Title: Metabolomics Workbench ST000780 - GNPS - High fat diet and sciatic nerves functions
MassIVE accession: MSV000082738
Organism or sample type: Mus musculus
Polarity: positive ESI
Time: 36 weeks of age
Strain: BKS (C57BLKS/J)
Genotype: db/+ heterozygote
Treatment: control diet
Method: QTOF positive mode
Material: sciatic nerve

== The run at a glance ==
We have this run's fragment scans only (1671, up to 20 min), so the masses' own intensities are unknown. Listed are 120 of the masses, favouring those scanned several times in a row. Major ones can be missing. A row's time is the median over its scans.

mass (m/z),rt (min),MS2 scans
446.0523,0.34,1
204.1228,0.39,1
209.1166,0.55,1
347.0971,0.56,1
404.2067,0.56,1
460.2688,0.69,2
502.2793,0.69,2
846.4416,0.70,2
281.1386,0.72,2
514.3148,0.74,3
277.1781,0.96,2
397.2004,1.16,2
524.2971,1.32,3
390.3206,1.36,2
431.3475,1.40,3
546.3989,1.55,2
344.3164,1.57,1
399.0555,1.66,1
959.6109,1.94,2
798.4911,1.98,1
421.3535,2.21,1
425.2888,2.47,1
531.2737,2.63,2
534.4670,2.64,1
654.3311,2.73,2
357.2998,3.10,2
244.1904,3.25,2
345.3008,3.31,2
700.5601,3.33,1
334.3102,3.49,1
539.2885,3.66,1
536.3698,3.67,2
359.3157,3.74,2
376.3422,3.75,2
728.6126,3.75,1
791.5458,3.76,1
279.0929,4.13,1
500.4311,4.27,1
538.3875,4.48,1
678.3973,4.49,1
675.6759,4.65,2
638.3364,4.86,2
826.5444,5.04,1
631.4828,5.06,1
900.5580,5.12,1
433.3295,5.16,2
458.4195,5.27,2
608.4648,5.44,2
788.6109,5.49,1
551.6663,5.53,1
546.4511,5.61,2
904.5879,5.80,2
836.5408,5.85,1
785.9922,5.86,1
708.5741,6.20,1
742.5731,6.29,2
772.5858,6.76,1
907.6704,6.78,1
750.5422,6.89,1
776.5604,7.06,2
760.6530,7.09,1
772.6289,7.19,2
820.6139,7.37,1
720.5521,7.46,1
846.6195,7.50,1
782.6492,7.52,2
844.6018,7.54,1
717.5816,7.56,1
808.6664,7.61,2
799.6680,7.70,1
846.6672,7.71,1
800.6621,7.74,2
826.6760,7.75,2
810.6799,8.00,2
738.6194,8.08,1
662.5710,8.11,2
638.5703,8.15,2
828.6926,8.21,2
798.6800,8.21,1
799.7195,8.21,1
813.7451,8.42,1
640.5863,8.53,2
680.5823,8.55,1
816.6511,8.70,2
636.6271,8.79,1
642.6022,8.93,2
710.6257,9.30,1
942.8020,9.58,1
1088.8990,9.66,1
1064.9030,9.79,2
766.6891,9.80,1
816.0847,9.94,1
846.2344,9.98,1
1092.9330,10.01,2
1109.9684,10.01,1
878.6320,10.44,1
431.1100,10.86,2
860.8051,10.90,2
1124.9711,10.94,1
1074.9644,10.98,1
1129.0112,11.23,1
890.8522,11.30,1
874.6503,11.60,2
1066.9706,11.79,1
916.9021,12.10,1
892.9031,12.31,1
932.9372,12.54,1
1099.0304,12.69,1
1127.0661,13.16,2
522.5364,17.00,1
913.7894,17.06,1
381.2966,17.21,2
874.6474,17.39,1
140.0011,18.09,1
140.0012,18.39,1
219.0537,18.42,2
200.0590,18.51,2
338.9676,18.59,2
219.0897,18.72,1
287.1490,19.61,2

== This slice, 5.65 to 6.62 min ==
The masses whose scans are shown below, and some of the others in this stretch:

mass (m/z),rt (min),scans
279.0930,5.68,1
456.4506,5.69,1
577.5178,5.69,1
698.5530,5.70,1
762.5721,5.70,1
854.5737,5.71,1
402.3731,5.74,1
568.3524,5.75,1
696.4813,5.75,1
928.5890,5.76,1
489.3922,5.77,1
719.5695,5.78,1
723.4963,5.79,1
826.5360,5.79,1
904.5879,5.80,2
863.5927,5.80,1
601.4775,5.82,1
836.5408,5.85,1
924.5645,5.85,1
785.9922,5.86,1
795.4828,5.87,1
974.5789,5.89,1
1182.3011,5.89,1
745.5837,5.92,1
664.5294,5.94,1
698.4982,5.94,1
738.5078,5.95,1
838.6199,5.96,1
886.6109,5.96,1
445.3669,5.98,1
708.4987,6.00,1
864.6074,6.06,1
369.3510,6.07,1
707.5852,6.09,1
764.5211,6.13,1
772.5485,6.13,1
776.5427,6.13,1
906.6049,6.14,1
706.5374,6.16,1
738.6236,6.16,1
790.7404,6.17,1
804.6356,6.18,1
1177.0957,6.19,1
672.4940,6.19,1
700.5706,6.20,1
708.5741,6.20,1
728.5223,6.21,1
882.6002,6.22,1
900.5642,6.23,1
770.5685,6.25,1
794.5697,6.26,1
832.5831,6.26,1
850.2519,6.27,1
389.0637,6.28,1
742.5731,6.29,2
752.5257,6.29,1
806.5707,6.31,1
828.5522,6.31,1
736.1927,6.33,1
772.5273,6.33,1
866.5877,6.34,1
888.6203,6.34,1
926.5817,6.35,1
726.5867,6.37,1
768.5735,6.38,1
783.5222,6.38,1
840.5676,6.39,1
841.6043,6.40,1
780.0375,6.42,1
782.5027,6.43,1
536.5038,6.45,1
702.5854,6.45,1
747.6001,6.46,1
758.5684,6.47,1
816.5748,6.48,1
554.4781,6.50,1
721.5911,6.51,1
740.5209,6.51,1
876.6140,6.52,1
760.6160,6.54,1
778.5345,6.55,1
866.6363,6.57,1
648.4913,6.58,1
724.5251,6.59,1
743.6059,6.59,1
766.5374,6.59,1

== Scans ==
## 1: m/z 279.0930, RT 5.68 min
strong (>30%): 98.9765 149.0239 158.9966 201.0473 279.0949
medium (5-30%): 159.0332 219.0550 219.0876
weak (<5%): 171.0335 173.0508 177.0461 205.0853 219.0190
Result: Ion formula C18H16OP+; adduct and structure open. Much of the strong signal is not assigned to this ion.

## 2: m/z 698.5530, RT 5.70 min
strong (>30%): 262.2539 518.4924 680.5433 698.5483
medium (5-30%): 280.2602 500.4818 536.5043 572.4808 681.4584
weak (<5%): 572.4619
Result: Precursor loses H2O to 680.5433, C6H12O6 to 518.4924.

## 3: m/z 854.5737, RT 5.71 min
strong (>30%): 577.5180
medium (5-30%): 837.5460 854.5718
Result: Tentative composition C43H85NO13P+. Estimated probability 0.68.
Fragment ions: 854.5718 = precursor; 837.5460 = C43H82O13P+ (NH3 lost); 577.5180 = C37H69O4+

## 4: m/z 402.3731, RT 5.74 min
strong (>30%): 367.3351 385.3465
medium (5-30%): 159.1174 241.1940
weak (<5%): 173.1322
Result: Ion formula C27H48NO+; adduct and structure open. Estimated probability 1.00. Likely class: Steroids and steroid derivatives.
Fragment ions: 385.3465 = C27H45O+ (NH3 lost); 367.3351 = C27H43+ (H2O + NH3 lost); 173.1322 = C13H17+; 159.1174 = C12H15+

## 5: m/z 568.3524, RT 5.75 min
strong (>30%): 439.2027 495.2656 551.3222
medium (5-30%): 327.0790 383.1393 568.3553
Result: Ion C34H51NO4P+, likely [M+NH4]+ of C34H47O4P; structure open. Estimated probability 0.90.
Fragment ions: 568.3553 = precursor; 495.2656 = C30H40O4P+ (C4H11N lost); 439.2027 = C26H32O4P+; 383.1393 = C22H24O4P+; 327.0790 = C18H16O4P+
Chance of each structure for C34H47O4P [M+NH4]+: bis(2,4-ditert-butylphenyl) phenyl phosphate, CC(C)(C)c1ccc(OP(=O)(Oc2ccccc2)Oc2ccc(C(C)(C)C)cc2C(C)(C)C)c(C(C)(C)C)c1, p=0.22; CC(C)(C)c1ccc(OP(=O)(Oc2ccc(C(C)(C)C)cc2)Oc2ccc(C(C)(C)C)cc2C(C)(C)C)cc1 (in silico), p=0.12; not listed, p=0.66

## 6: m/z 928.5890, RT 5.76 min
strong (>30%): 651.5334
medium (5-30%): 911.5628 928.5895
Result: A weak lead: PI 40:6, C49H83O13P, [M+NH4]+. Estimated probability 0.58.
Fragment ions: 928.5895 = precursor; 911.5628 = C49H84O13P+ (NH3 lost)

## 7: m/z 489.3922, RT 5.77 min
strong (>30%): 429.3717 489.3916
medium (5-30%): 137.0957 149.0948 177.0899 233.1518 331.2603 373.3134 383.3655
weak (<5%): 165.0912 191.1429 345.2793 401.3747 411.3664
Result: Tentative composition C31H53O4+. Estimated probability 0.83.
Fragment ions: 489.3916 = precursor; 429.3717 = C29H49O2+ (C2H4O2 lost); 383.3655 = C28H47+; 373.3134 = C25H41O2+; 345.2793 = C23H37O2+; 191.1429 = C13H19O+; 165.0912 = C10H13O2+; 137.0957 = C9H13O+

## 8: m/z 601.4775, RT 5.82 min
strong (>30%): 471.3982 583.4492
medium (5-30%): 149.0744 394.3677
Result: Formula candidates: C33H65N2O7+ 0.40.

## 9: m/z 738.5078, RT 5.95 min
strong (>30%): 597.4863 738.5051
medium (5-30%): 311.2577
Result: Ion formula C41H73NO8P+; adduct and structure open.

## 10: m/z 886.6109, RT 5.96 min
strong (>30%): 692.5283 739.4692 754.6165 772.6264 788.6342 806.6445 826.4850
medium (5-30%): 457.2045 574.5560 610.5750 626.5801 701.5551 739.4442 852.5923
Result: Probably SHexCer 40:1;O2, C46H89NO11S, as [M+Na]+. Estimated probability 0.73.
Fragment ions: 806.6445 = C46H89NNaO8+ (SO3 lost); 788.6342 = C46H87NNaO7+ (H2O4S lost); 610.5750 = C38H76NO4+

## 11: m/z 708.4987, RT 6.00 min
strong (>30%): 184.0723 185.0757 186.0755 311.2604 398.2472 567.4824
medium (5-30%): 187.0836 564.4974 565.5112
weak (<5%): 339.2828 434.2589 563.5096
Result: The ion is best explained as C40H71NO7P+.
Fragment ions: 567.4824 = C38H63O3+; 564.4974 = C35H66NO4+; 398.2472 = C21H37NO4P+; 311.2604 = C19H35O3+; 186.0755 = C8H12NO4+

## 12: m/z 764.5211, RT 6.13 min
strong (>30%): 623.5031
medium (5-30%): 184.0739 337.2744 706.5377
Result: Ion formula C43H75NO8P+; adduct and structure open.

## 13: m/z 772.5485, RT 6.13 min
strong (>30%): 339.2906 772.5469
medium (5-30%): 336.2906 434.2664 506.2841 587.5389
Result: A weak lead: PS O-36:3, C42H78NO9P, [M+H]+. Estimated probability 0.59.
Fragment ions: 772.5469 = precursor; 587.5389 = C39H71O3+; 434.2664 = C21H41NO6P+; 339.2906 = C21H39O3+; 336.2906 = C21H38NO2+

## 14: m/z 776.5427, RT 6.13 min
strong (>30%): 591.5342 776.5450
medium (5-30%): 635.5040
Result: Ion formula C41H79NO10P+; adduct and structure open. Estimated probability 1.00. Likely class: Glycerophospholipids.
Fragment ions: 776.5450 = precursor; 635.5040 = C35H72O7P+; 591.5342 = C38H71O4+

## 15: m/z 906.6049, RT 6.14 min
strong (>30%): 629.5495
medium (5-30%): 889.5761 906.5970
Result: A weak lead: PI 38:3, C47H85O13P, [M+NH4]+. Estimated probability 0.50.
Fragment ions: 889.5761 = C47H86O13P+ (NH3 lost); 629.5495 = C41H73O4+

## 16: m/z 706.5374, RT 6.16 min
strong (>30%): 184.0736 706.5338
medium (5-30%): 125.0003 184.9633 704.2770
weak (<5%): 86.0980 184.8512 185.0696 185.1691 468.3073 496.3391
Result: Fragments are those of a phosphatidylcholine. Mass fits PC 30:0, C38H76NO8P, as [M+H]+.
Fragment ions: 706.5338 = precursor; 496.3391 = C24H51NO7P+; 468.3073 = C22H47NO7P+; 184.0736 = C5H15NO4P+; 125.0003 = C2H6O4P+

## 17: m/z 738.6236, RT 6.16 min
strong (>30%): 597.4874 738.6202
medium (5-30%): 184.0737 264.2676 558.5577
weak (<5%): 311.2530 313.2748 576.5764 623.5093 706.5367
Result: Ion formula C44H84NO7+; adduct and structure open. This scan alone may not settle the call.

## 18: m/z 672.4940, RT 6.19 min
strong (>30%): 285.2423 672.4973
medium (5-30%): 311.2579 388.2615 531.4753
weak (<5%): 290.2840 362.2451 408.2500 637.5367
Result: A weak lead: PE O-32:3, C37H70NO7P, [M+H]+. Estimated probability 0.66.
Fragment ions: 672.4973 = precursor; 531.4753 = C35H63O3+; 408.2500 = C19H39NO6P+; 388.2615 = C20H39NO4P+; 362.2451 = C18H37NO4P+; 311.2579 = C19H35O3+; 290.2840 = C20H36N+; 285.2423 = C17H33O3+

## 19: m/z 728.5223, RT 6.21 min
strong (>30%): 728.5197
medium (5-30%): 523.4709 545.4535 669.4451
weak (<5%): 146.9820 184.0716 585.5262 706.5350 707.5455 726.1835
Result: Comes out with scan 16, and together they fit one molecule, C38H76NO8P, as [M+H]+ there and [M+Na]+ here. That would make the ion C38H76NNaO8P+.
Fragment ions: 728.5197 = precursor; 669.4451 = C35H67NaO8P+ (C3H9N lost); 146.9820 = C2H5NaO4P+

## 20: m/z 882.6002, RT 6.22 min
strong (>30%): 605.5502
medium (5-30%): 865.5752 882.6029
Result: Tentative composition C45H89NO13P+. This scan alone may not settle the call. Estimated probability 0.66.
Fragment ions: 882.6029 = precursor; 605.5502 = C39H73O4+

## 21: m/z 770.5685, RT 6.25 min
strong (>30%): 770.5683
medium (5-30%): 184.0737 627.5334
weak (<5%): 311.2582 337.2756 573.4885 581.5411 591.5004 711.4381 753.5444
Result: Tentative composition C43H81NO8P+. This scan alone may not settle the call. Estimated probability 0.81.
Fragment ions: 770.5683 = precursor; 753.5444 = C43H78O8P+ (NH3 lost); 627.5334 = C41H71O4+; 591.5004 = C37H67O5+; 573.4885 = C37H65O4+; 337.2756 = C21H37O3+; 311.2582 = C19H35O3+; 184.0737 = C5H15NO4P+

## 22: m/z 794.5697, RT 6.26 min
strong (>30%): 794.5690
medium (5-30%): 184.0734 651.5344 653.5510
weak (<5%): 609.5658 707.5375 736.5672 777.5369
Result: Ion formula C45H81NO8P+; adduct and structure open. Estimated probability 0.95. Likely class: Glycerophospholipids.
Fragment ions: 794.5690 = precursor; 736.5672 = C43H79NO6P+ (C2H2O2 lost); 707.5375 = C42H76O6P+ (C3H5NO2 lost); 653.5510 = C43H73O4+; 609.5658 = C42H73O2+; 184.0734 = C5H15NO4P+

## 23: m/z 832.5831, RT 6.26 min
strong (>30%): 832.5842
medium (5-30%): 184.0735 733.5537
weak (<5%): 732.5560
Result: Ion C48H83NO8P+, likely [M+H]+ of C48H82NO8P; structure open. Estimated probability 0.82. Likely class: Glycerophospholipids.
Fragment ions: 832.5842 = precursor; 733.5537 = C44H78O6P+ (C4H5NO2 lost); 184.0735 = C5H15NO4P+

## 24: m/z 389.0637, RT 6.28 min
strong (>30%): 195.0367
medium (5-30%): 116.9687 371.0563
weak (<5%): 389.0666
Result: Possibly a dimer of the ion at 195.0367. Precursor loses H2O to 371.0563.

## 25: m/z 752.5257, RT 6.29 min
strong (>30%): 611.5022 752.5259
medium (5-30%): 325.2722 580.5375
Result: Fragments are those of a phosphatidylethanolamine. Mass fits PE 37:5, C42H74NO8P, as [M+H]+.

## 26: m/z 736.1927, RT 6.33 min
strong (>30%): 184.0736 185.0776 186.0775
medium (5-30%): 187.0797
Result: Unknown.

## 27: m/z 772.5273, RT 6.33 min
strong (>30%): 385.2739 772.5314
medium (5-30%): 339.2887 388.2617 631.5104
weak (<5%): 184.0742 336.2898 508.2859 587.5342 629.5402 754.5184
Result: Ion formula C45H75NO7P+; adduct and structure open. Estimated probability 1.00. Likely class: Glycerophospholipids.
Fragment ions: 772.5314 = precursor; 754.5184 = C45H73NO6P+ (H2O lost); 631.5104 = C43H67O3+; 508.2859 = C27H43NO6P+; 339.2887 = C21H39O3+; 336.2898 = C21H38NO2+; 184.0742 = C5H15NO4P+

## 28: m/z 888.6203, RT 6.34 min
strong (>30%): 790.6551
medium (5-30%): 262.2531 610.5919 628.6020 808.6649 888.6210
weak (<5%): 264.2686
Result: A weak lead: SHexCer 42:3;O2, C48H89NO11S, [M+H]+. Estimated probability 0.99.
Fragment ions: 888.6210 = precursor; 808.6649 = C48H90NO8+ (SO3 lost); 790.6551 = C48H88NO7+ (H2O4S lost); 628.6020 = C42H78NO2+; 610.5919 = C42H76NO+; 264.2686 = C18H34N+; 262.2531 = C18H32N+

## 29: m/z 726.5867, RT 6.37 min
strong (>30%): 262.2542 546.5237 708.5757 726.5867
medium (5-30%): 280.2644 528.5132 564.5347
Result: Probably HexCer 36:2;O2, C42H79NO8, as [M+H]+. Estimated probability 0.72.
Fragment ions: 726.5867 = precursor; 708.5757 = C42H78NO7+ (H2O lost); 564.5347 = C36H70NO3+; 546.5237 = C36H68NO2+; 528.5132 = C36H66NO+; 280.2644 = C18H34NO+; 262.2542 = C18H32N+

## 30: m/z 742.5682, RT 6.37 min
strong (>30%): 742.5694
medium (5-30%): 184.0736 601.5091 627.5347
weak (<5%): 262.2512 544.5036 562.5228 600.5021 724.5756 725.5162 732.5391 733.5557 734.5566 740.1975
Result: Tentative composition C40H82NNaO7P+. Another ion of the same compound would help confirm this. Estimated probability 0.74.
Fragment ions: 742.5694 = precursor; 562.5228 = C36H68NO3+; 262.2512 = C16H33NNa+

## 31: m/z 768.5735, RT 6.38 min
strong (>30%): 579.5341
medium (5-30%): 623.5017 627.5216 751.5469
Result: Lipid: PG 34:0 (C40H79O10P, [M+NH4]+). Sum composition; the individual chains are not resolved.
Fragment ions: 751.5469 = C40H80O10P+ (NH3 lost); 627.5216 = C37H71O7+; 623.5017 = C34H72O7P+; 579.5341 = C37H71O4+

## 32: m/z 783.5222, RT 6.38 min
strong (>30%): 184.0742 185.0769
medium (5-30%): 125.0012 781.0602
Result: Probably PC 34:6;O, C42H72NO9P, as [M+NH4]+. Estimated probability 0.74.
Fragment ions: 184.0742 = C5H15NO4P+; 125.0012 = C2H6O4P+

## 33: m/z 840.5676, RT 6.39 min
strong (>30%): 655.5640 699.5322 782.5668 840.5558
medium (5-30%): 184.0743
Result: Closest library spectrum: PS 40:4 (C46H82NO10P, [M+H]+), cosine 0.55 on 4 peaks; too weak to name it.

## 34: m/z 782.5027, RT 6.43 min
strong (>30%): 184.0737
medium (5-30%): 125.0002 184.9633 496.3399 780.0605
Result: Tentative composition C42H73NO10P+. Estimated probability 0.79. Likely class: Glycerophospholipids.
Fragment ions: 184.0737 = C5H15NO4P+; 125.0002 = C2H6O4P+
Chance of each structure for C42H72NO10P [M+H]+: CCCCC=CCCCCCCCC(=O)OCC(COP(=O)([O-])OCC[N+](C)(C)C)OC(=O)CCCC=CCC1C=CC(=O)C1C=CC(O)CCCCC, p=0.17; CCCCC=CCCCCCCCC(=O)OC(COC(=O)CCCC=CCC1C=CC(=O)C1C=CC(O)CCCCC)COP(=O)([O-])OCC[N+](C)(C)C, p=0.06; not listed, p=0.77

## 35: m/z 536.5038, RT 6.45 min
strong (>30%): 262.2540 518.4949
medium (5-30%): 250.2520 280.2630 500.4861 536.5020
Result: Ion C34H66NO3+, likely [M+H]+ of C34H65NO3; structure open. Estimated probability 1.00. Likely class: Sphingolipids.
Fragment ions: 536.5020 = precursor; 518.4949 = C34H64NO2+ (H2O lost); 500.4861 = C34H62NO+ (2 H2O lost); 280.2630 = C18H34NO+; 262.2540 = C18H32N+; 250.2520 = C17H32N+

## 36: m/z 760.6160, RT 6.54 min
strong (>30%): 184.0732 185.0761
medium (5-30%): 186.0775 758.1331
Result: Lipid: PC O-35:1 (C43H86NO7P, [M+H]+).
Fragment ions: 184.0732 = C5H15NO4P+

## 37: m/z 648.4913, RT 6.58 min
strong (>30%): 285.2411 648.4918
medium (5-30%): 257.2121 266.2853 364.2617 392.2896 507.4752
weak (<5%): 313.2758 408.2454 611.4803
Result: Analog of PE O-34:2; mass difference -54.0470, -C4H6. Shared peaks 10, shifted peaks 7. Likely C35H70NO7P, observed as [M+H]+. Treat the relationship as a lead only.
Fragment ions: 648.4918 = precursor; 507.4752 = C33H63O3+; 364.2617 = C18H39NO4P+; 313.2758 = C19H37O3+; 285.2411 = C17H33O3+; 266.2853 = C18H36N+; 257.2121 = C15H29O3+

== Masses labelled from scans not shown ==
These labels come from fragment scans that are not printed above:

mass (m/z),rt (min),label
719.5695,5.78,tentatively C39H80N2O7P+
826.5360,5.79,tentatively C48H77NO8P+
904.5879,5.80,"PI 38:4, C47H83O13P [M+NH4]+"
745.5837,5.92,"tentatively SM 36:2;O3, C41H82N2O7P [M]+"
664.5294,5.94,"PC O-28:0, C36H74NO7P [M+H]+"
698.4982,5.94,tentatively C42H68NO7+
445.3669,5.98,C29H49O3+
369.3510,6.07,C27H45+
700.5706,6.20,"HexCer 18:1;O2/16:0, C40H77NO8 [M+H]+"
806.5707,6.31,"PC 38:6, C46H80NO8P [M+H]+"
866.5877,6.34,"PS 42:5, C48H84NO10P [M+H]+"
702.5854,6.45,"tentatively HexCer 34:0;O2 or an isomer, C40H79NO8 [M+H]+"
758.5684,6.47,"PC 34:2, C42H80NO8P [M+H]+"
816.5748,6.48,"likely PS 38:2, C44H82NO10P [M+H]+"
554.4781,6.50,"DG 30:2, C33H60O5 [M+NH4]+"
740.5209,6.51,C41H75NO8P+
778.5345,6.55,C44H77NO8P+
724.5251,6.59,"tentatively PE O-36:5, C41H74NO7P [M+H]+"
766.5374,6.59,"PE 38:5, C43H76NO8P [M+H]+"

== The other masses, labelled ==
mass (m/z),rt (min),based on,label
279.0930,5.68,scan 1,probably C18H16OP+ (the spectrum may be mixed)
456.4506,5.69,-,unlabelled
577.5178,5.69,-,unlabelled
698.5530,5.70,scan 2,unlabelled
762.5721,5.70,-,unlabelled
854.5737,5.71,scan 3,tentatively C43H85NO13P+
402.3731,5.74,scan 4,C27H48NO+
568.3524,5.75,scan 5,probably C34H47O4P [M+NH4]+
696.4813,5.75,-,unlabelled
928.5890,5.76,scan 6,"tentatively PI 40:6, C49H83O13P [M+NH4]+"
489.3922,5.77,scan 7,tentatively C31H53O4+
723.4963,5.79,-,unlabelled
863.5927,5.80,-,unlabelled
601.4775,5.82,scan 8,unlabelled
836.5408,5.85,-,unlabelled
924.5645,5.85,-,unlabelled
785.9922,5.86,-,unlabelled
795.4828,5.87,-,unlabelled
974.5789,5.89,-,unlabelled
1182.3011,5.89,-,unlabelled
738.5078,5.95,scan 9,probably C41H73NO8P+
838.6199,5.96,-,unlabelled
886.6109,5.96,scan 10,"likely SHexCer 40:1;O2, C46H89NO11S [M+Na]+"
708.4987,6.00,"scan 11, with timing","C40H71NO7P+, though it may just be [M+2Na-H]+ of the molecule that gives 664.5294 (PC O-28:0)"
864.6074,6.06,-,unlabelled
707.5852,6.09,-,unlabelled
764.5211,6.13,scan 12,probably C43H75NO8P+
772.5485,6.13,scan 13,"tentatively PS O-36:3, C42H78NO9P [M+H]+"
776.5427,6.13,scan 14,C41H79NO10P+
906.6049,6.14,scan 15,"tentatively PI 38:3, C47H85O13P [M+NH4]+"
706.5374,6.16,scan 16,"PC 30:0, C38H76NO8P [M+H]+"
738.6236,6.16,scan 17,probably C44H84NO7+
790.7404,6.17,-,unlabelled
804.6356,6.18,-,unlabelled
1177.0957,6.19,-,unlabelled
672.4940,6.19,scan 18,"tentatively PE O-32:3, C37H70NO7P [M+H]+"
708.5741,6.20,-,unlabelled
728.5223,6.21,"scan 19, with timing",probably [M+Na]+ of the molecule that gives 706.5374 (PC 30:0)
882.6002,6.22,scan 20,tentatively C45H89NO13P+
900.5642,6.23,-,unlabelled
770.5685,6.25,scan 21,tentatively C43H81NO8P+
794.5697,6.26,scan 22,C45H81NO8P+
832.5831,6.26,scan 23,probably C48H82NO8P [M+H]+
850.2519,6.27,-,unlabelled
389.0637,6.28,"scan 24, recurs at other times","unlabelled (perhaps background, or a peak's tail)"
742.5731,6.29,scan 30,tentatively C40H82NNaO7P+
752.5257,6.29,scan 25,"PE 37:5, C42H74NO8P [M+H]+"
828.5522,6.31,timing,probably [M+Na]+ of the molecule that gives 806.5707 (PC 38:6)
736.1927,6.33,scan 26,unlabelled
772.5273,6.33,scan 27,C45H75NO7P+
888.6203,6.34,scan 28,"tentatively SHexCer 42:3;O2, C48H89NO11S [M+H]+"
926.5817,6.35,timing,probably [M+K]+ of the molecule that gives 888.6203 (tentatively SHexCer 42:3;O2)
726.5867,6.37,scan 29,"likely HexCer 36:2;O2, C42H79NO8 [M+H]+"
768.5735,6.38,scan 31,"PG 34:0 or its isomer BMP, C40H79O10P [M+NH4]+"
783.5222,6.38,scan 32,"likely PC 34:6;O, C42H72NO9P [M+NH4]+"
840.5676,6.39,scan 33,unlabelled
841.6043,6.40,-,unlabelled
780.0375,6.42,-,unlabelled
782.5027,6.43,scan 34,tentatively C42H73NO10P+
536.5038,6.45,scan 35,probably C34H65NO3 [M+H]+
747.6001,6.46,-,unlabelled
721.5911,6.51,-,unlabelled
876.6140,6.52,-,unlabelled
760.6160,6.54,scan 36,"PC O-35:1, C43H86NO7P [M+H]+"
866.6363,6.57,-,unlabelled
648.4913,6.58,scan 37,probably C35H70NO7P [M+H]+
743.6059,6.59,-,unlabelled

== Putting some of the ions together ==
- At 6.16 min, 2 masses probably come from one molecule, PC 30:0 (C38H76NO8P): 706.5374 [M+H]+ and 728.5223 [M+Na]+.
- At 6.31 min, 2 masses probably come from one molecule, PC 38:6 (C46H80NO8P): 806.5707 [M+H]+ and 828.5522 [M+Na]+.
- At 6.34 min, 2 masses probably come from one molecule, tentatively SHexCer 42:3;O2 (C48H89NO11S): 888.6203 [M+H]+ and 926.5817 [M+K]+.